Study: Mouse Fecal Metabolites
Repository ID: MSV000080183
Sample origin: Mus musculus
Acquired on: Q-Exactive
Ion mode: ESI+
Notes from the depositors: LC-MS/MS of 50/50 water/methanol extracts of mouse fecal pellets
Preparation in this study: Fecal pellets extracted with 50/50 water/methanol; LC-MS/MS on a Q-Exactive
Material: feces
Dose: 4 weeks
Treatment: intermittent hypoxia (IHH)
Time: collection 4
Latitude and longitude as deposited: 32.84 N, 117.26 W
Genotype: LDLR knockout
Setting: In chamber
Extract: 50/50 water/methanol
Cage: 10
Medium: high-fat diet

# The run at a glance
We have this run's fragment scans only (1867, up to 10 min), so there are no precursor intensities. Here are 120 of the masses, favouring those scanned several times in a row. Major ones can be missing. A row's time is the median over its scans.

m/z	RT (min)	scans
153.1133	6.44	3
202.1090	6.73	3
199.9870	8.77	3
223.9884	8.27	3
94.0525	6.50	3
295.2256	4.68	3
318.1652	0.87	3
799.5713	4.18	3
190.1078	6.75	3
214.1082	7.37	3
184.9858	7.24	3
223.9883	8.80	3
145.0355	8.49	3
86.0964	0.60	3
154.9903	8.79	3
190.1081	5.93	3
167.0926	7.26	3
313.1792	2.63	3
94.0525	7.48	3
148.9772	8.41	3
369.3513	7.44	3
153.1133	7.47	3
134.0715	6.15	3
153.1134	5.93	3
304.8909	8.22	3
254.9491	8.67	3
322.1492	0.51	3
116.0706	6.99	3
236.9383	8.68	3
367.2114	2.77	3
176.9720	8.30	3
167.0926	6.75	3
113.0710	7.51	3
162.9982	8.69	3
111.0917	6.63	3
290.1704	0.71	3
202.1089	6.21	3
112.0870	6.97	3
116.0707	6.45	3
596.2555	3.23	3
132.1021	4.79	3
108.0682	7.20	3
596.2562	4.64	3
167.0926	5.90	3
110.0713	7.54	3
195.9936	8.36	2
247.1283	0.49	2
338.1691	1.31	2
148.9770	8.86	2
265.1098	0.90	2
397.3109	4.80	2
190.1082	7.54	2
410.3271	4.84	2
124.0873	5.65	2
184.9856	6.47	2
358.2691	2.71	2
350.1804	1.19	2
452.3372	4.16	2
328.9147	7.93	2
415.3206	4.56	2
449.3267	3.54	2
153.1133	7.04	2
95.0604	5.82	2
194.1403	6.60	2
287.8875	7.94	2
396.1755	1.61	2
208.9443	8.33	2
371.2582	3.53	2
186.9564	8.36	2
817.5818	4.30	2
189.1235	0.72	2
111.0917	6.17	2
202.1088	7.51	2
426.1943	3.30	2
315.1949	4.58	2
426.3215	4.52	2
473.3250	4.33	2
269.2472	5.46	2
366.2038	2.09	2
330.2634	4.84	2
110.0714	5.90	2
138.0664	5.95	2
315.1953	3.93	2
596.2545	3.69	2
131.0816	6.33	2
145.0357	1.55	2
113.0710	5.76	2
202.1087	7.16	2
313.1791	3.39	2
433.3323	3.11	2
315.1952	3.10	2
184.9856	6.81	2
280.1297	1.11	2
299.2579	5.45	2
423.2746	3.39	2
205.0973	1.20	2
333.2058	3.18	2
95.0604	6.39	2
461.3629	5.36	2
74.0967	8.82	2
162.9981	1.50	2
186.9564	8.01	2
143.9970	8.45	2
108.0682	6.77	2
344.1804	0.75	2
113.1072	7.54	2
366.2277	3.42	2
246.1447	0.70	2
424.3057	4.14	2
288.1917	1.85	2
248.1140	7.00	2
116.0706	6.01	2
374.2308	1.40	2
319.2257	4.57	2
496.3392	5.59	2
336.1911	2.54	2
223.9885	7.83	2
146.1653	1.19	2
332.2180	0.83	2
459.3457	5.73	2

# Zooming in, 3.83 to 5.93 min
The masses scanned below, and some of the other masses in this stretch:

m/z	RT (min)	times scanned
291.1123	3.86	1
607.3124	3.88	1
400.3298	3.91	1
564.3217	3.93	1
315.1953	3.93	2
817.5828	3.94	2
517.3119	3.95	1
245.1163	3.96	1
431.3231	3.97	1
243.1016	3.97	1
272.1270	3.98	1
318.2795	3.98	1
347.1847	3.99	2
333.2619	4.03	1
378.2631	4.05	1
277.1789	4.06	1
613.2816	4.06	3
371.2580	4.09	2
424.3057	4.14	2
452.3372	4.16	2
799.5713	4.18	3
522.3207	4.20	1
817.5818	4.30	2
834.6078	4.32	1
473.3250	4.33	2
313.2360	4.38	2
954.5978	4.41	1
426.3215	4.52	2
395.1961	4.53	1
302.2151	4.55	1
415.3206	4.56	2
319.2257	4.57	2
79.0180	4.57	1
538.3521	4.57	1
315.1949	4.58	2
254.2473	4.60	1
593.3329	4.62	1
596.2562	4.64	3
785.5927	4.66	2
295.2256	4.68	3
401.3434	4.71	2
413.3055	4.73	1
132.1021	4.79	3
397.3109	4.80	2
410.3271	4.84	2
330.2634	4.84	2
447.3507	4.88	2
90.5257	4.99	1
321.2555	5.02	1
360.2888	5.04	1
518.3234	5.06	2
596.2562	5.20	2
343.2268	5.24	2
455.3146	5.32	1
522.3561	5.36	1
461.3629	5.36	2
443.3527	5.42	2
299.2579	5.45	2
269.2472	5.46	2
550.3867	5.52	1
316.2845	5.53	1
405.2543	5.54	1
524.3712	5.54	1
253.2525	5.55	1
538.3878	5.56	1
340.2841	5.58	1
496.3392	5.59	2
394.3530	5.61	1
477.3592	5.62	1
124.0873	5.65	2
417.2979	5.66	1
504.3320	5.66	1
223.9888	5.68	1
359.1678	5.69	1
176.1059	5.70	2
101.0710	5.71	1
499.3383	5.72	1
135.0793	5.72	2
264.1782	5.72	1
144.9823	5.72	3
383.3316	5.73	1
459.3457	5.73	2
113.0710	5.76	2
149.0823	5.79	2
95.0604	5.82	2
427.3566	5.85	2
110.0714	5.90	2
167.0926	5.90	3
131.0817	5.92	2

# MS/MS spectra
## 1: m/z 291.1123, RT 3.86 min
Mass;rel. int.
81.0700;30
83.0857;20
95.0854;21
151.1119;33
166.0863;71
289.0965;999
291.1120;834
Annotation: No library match. Candidate ion formulas, none certain: C10H19N4O4S+, score 0.10.

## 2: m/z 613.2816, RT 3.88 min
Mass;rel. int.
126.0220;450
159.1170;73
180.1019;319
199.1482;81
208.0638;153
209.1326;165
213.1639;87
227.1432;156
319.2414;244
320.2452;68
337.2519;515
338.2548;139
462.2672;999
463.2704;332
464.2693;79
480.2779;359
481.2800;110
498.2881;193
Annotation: Tentatively 3-Sulfocholyltaurine, CC(CCC(=O)NCCS(=O)(=O)O)C1CCC2C3C(O)CC4CC(OS(=O)(=O)O)CCC4(C)C3CC(O)C12C or a related isomer (C26H45NO10S2, [M+NH4]+). Class: Steroids and steroid derivatives.
Ranked candidates for C26H45NO10S2 [M+NH4]+:
  3-Sulfocholyltaurine, CC(CCC(=O)NCCS(=O)(=O)O)C1CCC2C3C(O)CC4CC(OS(=O)(=O)O)CCC4(C)C3CC(O)C12C (0.28)
  CC(CCC(=O)NCCS(=O)(=O)O)C1CCC2C3C(OS(=O)(=O)O)CC4CC(O)CCC4(C)C3CC(O)C12C (0.14)
  CC(CCC(=O)NCCS(=O)(=O)O)C1CCC2C3C(O)CC4CC(O)CCC4(C)C3CC(OS(=O)(=O)O)C12C (in silico) (0.03)
  none of these (0.55)
Peak assignments:
  126.0220 C2H8NO3S+
  159.1170 C12H15+
  180.1019 C10H14NO2+
  199.1482 C15H19+
  208.0638 C7H14NO4S+
  213.1639 C16H21+
  227.1432 C16H19O+
  462.2672 C22H40NO9+
  480.2779 C22H42NO10+

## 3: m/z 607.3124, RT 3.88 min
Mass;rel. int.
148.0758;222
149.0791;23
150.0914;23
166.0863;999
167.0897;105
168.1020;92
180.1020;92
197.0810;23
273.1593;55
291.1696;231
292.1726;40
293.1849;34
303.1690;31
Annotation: Tentative composition C33H43N4O7+. Class: Tetrapyrroles and derivatives.
Peak assignments:
  148.0758 C9H10NO+
  166.0863 C9H12NO2+
  168.1020 C9H14NO2+
  180.1020 C10H14NO2+
  273.1593 C16H21N2O2+
  291.1696 C16H23N2O3+

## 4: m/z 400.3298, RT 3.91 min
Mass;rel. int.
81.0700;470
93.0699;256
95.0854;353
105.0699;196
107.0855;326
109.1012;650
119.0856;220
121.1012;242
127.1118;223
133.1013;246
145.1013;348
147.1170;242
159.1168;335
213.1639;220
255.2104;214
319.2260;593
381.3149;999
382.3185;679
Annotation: The ion is C27H43O2+. Class: Steroids and steroid derivatives. What was isolated is the M+1 isotope of that ion.

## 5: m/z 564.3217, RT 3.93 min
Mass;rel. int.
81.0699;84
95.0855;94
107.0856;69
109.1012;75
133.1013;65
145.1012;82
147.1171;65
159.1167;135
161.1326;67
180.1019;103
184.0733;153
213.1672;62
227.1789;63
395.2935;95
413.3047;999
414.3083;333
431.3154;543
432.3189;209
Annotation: Ion C27H50NO9S+, likely [M+NH4]+ of C27H46O9S; structure open.

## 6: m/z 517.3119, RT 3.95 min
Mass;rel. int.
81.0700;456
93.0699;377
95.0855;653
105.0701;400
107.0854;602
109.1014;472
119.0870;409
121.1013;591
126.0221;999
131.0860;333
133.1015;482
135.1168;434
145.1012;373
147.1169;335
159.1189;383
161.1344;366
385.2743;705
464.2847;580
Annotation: Tentative composition C28H46NaO7+. Another ion of the same compound would help confirm this.
Peak assignments:
  81.0700 C6H9+
  93.0699 C7H9+
  95.0855 C7H11+
  105.0701 C8H9+
  107.0854 C8H11+
  109.1014 C8H13+
  121.1013 C9H13+
  131.0860 C10H11+
  133.1015 C10H13+
  135.1168 C10H15+
  145.1012 C11H13+
  147.1169 C11H15+
  385.2743 C25H37O3+

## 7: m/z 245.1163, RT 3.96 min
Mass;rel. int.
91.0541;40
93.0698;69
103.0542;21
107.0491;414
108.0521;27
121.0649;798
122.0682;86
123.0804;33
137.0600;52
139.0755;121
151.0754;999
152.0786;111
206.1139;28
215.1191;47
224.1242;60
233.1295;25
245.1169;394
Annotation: [M+H]+ of C15H16O3; probably Batatasin IV, COc1cc(O)cc(CCc2ccccc2O)c1 or a near isomer. Class: Stilbenes.
Ranked candidates for C15H16O3 [M+H]+:
  Batatasin IV, COc1cc(O)cc(CCc2ccccc2O)c1 (0.42)
  COc1cc(O)cc(CCc2ccc(O)cc2)c1 (0.23)
  batatasin III, COc1cc(O)cc(CCc2cccc(O)c2)c1 (0.09)
  none of these (0.26)
Peak assignments:
  93.0698 C7H9+
  107.0491 C7H7O+
  121.0649 C8H9O+
  137.0600 C8H9O2+
  139.0755 C8H11O2+
  151.0754 C9H11O2+ (C6H6O lost)
  245.1169 C15H17O3+ precursor

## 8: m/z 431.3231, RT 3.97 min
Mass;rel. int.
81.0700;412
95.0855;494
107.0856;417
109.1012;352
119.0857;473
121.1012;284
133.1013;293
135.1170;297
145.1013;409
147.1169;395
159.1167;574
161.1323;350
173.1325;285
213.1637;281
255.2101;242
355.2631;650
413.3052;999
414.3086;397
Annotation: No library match. No formula scored well. By mass alone: 173.1325 C13H17+, 161.1323 C12H17+, 159.1167 C12H15+, 147.1169 C11H15+, 145.1013 C11H13+, 135.1170 C10H15+, 133.1013 C10H13+, 121.1012 C9H13+, 119.0857 C9H11+, 109.1012 C8H13+, 107.0856 C8H11+, 95.0855 C7H11+, 81.0700 C6H9+.

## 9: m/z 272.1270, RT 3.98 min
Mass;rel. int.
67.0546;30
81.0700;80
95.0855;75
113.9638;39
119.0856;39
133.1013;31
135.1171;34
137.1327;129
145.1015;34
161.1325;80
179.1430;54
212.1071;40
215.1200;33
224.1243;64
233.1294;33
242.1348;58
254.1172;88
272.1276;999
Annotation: Tentative composition C16H18NO3+.
Peak assignments:
  67.0546 C5H7+
  81.0700 C6H9+
  95.0855 C7H11+
  119.0856 C9H11+
  133.1013 C10H13+
  135.1171 C10H15+
  145.1015 C11H13+
  212.1071 C14H14NO+ (C2H4O2 lost)
  254.1172 C16H16NO2+ (H2O lost)
  272.1276 C16H18NO3+ precursor

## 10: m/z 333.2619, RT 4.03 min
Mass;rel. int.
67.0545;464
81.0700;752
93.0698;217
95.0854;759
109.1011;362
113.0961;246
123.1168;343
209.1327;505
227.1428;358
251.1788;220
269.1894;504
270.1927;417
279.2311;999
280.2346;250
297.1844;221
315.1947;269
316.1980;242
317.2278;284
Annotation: Tentative composition C18H37O5+.
Peak assignments:
  67.0545 C5H7+
  81.0700 C6H9+
  93.0698 C7H9+
  95.0854 C7H11+
  109.1011 C8H13+
  113.0961 C7H13O+
  123.1168 C9H15+
  279.2311 C18H31O2+ (3 H2O lost)

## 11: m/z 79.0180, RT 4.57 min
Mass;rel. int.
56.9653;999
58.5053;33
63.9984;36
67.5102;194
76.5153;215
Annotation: Tentative composition C5H3O+. May be an in-source fragment. Much of the strong signal is not assigned to this ion.

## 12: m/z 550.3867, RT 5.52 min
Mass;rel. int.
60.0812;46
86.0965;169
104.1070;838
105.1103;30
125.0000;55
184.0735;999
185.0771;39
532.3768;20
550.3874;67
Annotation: Fragments are those of a lysophosphatidylcholine. Mass fits LPC 20:1, C28H56NO7P, as [M+H]+.
Peak assignments:
  60.0812 C3H10N+
  86.0965 C5H12N+
  104.1070 C5H14NO+
  125.0000 C2H6O4P+
  184.0735 C5H15NO4P+
  550.3874 C28H57NO7P+ precursor

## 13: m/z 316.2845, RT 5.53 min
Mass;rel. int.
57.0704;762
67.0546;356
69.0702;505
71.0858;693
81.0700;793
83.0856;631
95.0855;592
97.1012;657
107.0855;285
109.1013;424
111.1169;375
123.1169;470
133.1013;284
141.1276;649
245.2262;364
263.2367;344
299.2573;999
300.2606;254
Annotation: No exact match. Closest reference: Neodihydroprotolichesterinic acid, CC1C(=O)OC(CCCCCCCCCC(C)(C)C)C1C(=O)O ([M+NH4]+ 344.2795), shifted by -27.9949 (-CO). 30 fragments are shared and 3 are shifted. That gives C18H34O3 ([M+NH4]+). The link is tentative.
Peak assignments:
  57.0704 C4H9+
  67.0546 C5H7+
  69.0702 C5H9+
  71.0858 C5H11+
  81.0700 C6H9+
  83.0856 C6H11+
  95.0855 C7H11+
  97.1012 C7H13+
  107.0855 C8H11+
  109.1013 C8H13+
  111.1169 C8H15+
  123.1169 C9H15+
  133.1013 C10H13+
  245.2262 C18H29+
  263.2367 C18H31O+ (2 H2O + NH3 lost)
  299.2573 C18H35O3+ (NH3 lost)

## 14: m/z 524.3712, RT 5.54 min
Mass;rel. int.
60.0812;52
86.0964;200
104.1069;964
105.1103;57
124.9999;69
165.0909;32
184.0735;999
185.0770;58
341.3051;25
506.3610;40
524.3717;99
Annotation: LPC 18:0, C26H54NO7P, [M+H]+; lysophosphatidylcholine by its class-specific fragments. The spectrum gives chain length, not branching or attachment site.
Peak assignments:
  60.0812 C3H10N+
  86.0964 C5H12N+
  104.1069 C5H14NO+
  124.9999 C2H6O4P+
  184.0735 C5H15NO4P+
  506.3610 C26H53NO6P+ (H2O lost)
  524.3717 C26H55NO7P+ precursor

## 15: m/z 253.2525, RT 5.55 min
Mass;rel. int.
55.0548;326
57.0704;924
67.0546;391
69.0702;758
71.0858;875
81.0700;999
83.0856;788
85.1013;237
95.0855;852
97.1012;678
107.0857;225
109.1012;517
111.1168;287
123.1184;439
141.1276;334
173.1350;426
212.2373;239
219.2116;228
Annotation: The ion is C17H33O+.
Peak assignments:
  55.0548 C4H7+
  57.0704 C4H9+
  67.0546 C5H7+
  69.0702 C5H9+
  71.0858 C5H11+
  81.0700 C6H9+
  83.0856 C6H11+
  85.1013 C6H13+
  95.0855 C7H11+
  97.1012 C7H13+
  107.0857 C8H11+
  109.1012 C8H13+
  111.1168 C8H15+
  141.1276 C9H17O+
  219.2116 C16H27+

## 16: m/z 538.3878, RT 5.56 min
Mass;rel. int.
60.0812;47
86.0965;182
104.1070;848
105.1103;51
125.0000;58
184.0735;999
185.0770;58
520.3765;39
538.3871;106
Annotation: Fragments are those of a lysophosphatidylcholine. Mass fits LPC 19:0, C27H56NO7P, as [M+H]+. Branching and the place of the chain on the backbone are not determined.
Peak assignments:
  60.0812 C3H10N+
  86.0965 C5H12N+
  104.1070 C5H14NO+
  125.0000 C2H6O4P+
  184.0735 C5H15NO4P+
  538.3871 C27H57NO7P+ precursor

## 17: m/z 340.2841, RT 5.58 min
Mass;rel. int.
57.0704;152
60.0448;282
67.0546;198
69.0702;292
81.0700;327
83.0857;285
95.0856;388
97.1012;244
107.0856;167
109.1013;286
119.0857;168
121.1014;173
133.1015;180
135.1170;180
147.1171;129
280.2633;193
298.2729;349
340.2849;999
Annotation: The ion is C20H38NO3+.
Peak assignments:
  57.0704 C4H9+
  60.0448 C2H6NO+
  67.0546 C5H7+
  69.0702 C5H9+
  81.0700 C6H9+
  83.0857 C6H11+
  95.0856 C7H11+
  97.1012 C7H13+
  107.0856 C8H11+
  109.1013 C8H13+
  119.0857 C9H11+
  121.1014 C9H13+
  133.1015 C10H13+
  135.1170 C10H15+
  147.1171 C11H15+
  280.2633 C18H34NO+ (C2H4O2 lost)
  298.2729 C18H36NO2+ (C2H2O lost)
  340.2849 C20H38NO3+ precursor

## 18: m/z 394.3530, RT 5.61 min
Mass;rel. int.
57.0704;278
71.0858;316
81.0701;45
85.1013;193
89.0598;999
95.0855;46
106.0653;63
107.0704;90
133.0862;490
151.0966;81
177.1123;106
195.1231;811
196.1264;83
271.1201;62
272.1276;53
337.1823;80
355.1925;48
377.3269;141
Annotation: Ion C21H48NO5+, likely [M+NH4]+ of C21H44O5; structure open. Class: Organooxygen compounds.
Peak assignments:
  57.0704 C4H9+
  71.0858 C5H11+
  81.0701 C6H9+
  85.1013 C6H13+
  95.0855 C7H11+
  107.0704 C4H11O3+
  151.0966 C6H15O4+
  195.1231 C8H19O5+
  377.3269 C21H45O5+ (NH3 lost)

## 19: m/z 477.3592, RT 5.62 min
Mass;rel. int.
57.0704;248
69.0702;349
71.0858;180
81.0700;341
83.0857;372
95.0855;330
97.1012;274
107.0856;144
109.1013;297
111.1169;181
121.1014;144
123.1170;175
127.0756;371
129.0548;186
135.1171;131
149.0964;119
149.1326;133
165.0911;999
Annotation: The ion is C29H49O5+. Another ion of the same compound would help confirm this.
Peak assignments:
  57.0704 C4H9+
  69.0702 C5H9+
  71.0858 C5H11+
  81.0700 C6H9+
  83.0857 C6H11+
  95.0855 C7H11+
  97.1012 C7H13+
  107.0856 C8H11+
  109.1013 C8H13+
  111.1169 C8H15+
  121.1014 C9H13+
  123.1170 C9H15+
  127.0756 C7H11O2+
  129.0548 C6H9O3+
  135.1171 C10H15+
  149.0964 C10H13O+
  149.1326 C11H17+
  165.0911 C10H13O2+

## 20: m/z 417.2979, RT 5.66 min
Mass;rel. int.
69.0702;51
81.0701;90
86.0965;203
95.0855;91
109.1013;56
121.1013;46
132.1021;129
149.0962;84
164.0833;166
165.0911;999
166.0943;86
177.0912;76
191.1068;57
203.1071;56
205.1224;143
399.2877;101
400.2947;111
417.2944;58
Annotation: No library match. Candidate ion formulas, none certain: C21H41N2O6+, score 0.47. Precursor loses H2O to 399.2877. By mass alone: 109.1013 C8H13+, 95.0855 C7H11+, 86.0965 C5H12N+, 81.0701 C6H9+, 69.0702 C5H9+. Commonly read as 86.0965 (leucine or isoleucine immonium), though other structures fit.

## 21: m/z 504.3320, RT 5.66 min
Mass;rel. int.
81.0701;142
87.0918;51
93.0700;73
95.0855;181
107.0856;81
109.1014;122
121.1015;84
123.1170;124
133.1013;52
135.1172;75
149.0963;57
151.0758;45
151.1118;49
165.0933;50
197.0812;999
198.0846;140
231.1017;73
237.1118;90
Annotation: Ion C29H46NO6+, likely [M+NH4]+ of C29H42O6; structure open.
Peak assignments:
  81.0701 C6H9+
  93.0700 C7H9+
  95.0855 C7H11+
  107.0856 C8H11+
  109.1014 C8H13+
  121.1015 C9H13+
  123.1170 C9H15+
  133.1013 C10H13+
  135.1172 C10H15+
  149.0963 C10H13O+
  151.0758 C9H11O2+
  151.1118 C10H15O+
  197.0812 C10H13O4+
  231.1017 C14H15O3+
  237.1118 C13H17O4+

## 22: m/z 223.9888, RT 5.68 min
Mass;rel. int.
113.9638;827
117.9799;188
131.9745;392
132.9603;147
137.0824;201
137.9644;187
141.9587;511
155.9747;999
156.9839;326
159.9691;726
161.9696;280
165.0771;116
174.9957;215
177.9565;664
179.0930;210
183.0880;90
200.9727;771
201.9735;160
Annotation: Reads as inorganic or metal-containing ion.

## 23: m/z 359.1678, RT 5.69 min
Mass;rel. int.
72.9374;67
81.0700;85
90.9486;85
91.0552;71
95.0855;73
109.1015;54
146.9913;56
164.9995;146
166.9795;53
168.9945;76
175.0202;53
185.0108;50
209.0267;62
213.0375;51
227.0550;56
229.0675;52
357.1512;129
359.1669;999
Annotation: Likely iron adduct ion: FeC17H34NOCl+. A better scan would help confirm this.

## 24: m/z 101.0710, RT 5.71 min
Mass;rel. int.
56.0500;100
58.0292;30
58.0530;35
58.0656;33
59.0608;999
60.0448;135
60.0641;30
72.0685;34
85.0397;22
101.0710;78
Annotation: Ion C4H9N2O+, likely [M+H]+ of C4H8N2O; structure open.
Peak assignments:
  56.0500 C3H6N+ (CH3NO lost)
  59.0608 C2H7N2+ (C2H2O lost)
  60.0448 C2H6NO+ (C2H3N lost)
  101.0710 C4H9N2O+ precursor

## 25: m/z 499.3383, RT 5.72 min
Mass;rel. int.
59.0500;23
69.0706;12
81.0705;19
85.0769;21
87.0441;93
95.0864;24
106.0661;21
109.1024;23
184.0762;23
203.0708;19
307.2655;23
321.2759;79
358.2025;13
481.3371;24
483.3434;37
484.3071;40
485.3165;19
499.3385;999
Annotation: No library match. No formula scored well. By mass alone: 106.0661 C7H8N+, 95.0864 C7H11+, 87.0441 C4H7O2+, 85.0769 C4H9N2+, 81.0705 C6H9+, 69.0706 C5H9+, 59.0500 C3H7O+.

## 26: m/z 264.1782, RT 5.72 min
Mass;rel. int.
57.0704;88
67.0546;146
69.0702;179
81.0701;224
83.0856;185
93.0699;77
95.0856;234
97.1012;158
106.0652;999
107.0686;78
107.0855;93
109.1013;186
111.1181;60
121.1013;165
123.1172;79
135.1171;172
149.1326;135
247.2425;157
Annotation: Tentative composition C16H26NS+.
Ranked candidates for C16H25NS [M+H]+:
  10-Isothiocyano-4-cadinene, CC1=CC2C(C(C)C)CCC(C)(N=C=S)C2CC1 (0.16)
  CC1CCC2C1C1C(CCC2(C)N=C=S)C1(C)C (0.07)
  CC1CCC(N=C=S)C2(C)CCC3C(C12)C3(C)C (0.03)
  none of these (0.74)
Peak assignments:
  57.0704 C4H9+
  67.0546 C5H7+
  69.0702 C5H9+
  81.0701 C6H9+
  83.0856 C6H11+
  93.0699 C7H9+
  95.0856 C7H11+
  97.1012 C7H13+
  106.0652 C7H8N+
  107.0855 C8H11+
  109.1013 C8H13+
  121.1013 C9H13+
  123.1172 C9H15+
  135.1171 C10H15+
  149.1326 C11H17+

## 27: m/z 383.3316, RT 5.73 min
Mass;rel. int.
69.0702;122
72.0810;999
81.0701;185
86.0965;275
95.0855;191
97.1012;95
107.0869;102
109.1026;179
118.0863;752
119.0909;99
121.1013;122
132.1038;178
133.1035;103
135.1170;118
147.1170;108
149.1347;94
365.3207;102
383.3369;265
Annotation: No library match. No formula scored well. Precursor loses H2O to 365.3207. By mass alone: 147.1170 C11H15+, 135.1170 C10H15+, 121.1013 C9H13+, 118.0863 C5H12NO2+, 97.1012 C7H13+, 95.0855 C7H11+, 86.0965 C5H12N+, 81.0701 C6H9+, 72.0810 C4H10N+, 69.0702 C5H9+. Commonly read as 86.0965 (leucine or isoleucine immonium), though other structures fit.

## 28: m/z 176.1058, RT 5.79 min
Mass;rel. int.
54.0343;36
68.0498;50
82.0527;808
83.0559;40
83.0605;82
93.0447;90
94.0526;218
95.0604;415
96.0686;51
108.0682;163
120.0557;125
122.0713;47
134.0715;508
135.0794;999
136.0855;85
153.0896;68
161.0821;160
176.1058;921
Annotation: Tentative composition C11H14NO+. The call may need more than this one scan.

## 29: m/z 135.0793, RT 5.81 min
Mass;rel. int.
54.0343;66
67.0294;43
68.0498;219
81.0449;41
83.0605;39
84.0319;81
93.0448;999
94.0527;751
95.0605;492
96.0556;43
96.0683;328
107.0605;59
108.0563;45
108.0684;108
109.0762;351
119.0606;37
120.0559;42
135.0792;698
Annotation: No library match. No formula scored well. Precursor loses HCN to 108.0684. By mass alone: 107.0605 C6H7N2+, 95.0605 C5H7N2+, 93.0448 C5H5N2+, 68.0498 C4H6N+.

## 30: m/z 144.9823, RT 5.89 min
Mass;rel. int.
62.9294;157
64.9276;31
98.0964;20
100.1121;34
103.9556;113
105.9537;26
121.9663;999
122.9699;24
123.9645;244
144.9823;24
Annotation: Reads as inorganic or metal-containing ion.

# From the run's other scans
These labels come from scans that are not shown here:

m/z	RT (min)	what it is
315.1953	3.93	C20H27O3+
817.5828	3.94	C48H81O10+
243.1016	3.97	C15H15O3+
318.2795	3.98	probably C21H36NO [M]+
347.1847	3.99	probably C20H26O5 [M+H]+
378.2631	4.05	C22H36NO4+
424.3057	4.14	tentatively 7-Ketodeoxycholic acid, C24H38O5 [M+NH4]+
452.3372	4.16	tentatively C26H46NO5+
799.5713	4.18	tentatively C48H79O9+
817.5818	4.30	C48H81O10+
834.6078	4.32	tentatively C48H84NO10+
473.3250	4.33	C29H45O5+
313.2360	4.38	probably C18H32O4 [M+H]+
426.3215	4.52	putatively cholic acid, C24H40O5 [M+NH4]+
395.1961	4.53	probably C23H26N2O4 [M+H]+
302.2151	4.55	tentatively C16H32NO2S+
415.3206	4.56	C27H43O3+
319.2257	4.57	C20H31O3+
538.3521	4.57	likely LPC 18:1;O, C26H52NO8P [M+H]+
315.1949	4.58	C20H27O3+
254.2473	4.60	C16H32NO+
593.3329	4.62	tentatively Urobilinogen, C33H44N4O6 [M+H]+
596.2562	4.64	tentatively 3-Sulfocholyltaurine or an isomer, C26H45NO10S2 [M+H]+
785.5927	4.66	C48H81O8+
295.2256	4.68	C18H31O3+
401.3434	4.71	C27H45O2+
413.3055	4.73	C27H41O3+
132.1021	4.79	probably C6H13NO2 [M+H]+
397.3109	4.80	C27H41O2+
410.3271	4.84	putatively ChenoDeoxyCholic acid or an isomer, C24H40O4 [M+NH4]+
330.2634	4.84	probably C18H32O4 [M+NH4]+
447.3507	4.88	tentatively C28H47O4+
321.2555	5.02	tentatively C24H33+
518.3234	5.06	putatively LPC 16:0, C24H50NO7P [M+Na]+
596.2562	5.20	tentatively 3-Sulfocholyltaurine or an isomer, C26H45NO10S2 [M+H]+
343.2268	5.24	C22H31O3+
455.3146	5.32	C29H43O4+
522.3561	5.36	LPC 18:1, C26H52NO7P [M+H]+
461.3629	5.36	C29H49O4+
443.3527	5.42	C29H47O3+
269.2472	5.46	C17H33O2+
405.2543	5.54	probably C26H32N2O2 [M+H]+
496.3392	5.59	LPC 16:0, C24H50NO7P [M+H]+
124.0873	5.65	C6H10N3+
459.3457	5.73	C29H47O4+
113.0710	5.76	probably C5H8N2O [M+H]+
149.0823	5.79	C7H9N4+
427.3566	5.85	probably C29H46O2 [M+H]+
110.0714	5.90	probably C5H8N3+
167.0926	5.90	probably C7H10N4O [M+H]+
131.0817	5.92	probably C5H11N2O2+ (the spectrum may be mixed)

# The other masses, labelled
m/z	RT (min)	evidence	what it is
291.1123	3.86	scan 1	not assigned
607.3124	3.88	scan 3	tentatively C33H43N4O7+
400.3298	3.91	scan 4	perhaps an isotope peak of C27H43O2+
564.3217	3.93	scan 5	probably C27H46O9S [M+NH4]+
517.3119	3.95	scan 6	tentatively C28H46NaO7+
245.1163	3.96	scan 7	likely Batatasin IV or an isomer, C15H16O3 [M+H]+
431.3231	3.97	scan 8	not assigned
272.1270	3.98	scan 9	tentatively C16H18NO3+
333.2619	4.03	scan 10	tentatively C18H37O5+
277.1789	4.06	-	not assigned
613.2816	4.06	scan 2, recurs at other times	tentatively 3-Sulfocholyltaurine or an isomer, C26H45NO10S2 [M+NH4]+ (perhaps background, or a peak's tail)
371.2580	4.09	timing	probably [M+H-2H2O]+ of the molecule that gives 424.3057 (tentatively 7-Ketodeoxycholic acid)
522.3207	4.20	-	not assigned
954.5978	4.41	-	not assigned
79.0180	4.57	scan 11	tentatively C5H3O+ (the spectrum may be mixed)
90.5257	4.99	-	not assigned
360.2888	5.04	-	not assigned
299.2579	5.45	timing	probably [M+H]+ of the molecule that gives 316.2845 (C18H34O3)
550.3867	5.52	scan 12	LPC 20:1, C28H56NO7P [M+H]+
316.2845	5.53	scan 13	probably C18H34O3 [M+NH4]+
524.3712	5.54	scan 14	LPC 18:0, C26H54NO7P [M+H]+
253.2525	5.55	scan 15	C17H33O+
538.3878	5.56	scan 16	LPC 19:0, C27H56NO7P [M+H]+
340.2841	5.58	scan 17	C20H38NO3+
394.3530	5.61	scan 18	probably C21H44O5 [M+NH4]+
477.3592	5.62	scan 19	probably C29H49O5+
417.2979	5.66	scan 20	not assigned
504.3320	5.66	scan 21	probably C29H42O6 [M+NH4]+
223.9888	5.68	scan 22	probably an inorganic or metal-containing ion
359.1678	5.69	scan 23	probably an iron adduct ion
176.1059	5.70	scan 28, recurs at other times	tentatively C11H14NO+ (perhaps background, or a peak's tail)
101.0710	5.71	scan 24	probably C4H8N2O [M+H]+
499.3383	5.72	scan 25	not assigned
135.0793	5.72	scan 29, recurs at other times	not assigned (perhaps background, or a peak's tail)
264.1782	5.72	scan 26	tentatively C16H26NS+
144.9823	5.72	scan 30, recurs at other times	probably an inorganic or metal-containing ion (perhaps background, or a peak's tail)
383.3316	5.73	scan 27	not assigned
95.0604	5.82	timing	probably [M+H-H2O]+ of the molecule that gives 113.0710 (C5H8N2O)

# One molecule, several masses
- At 4.14 min, 2 masses probably come from one molecule, tentatively 7-Ketodeoxycholic acid (C24H38O5): 424.3057 [M+NH4]+ and 371.2580 [M+H-2H2O]+.
- At 5.53 min, 2 masses probably come from one molecule, C18H34O3: 316.2845 [M+NH4]+ and 299.2579 [M+H]+.
- At 5.76 min, 2 masses probably come from one molecule, C5H8N2O: 113.0710 [M+H]+ and 95.0604 [M+H-H2O]+.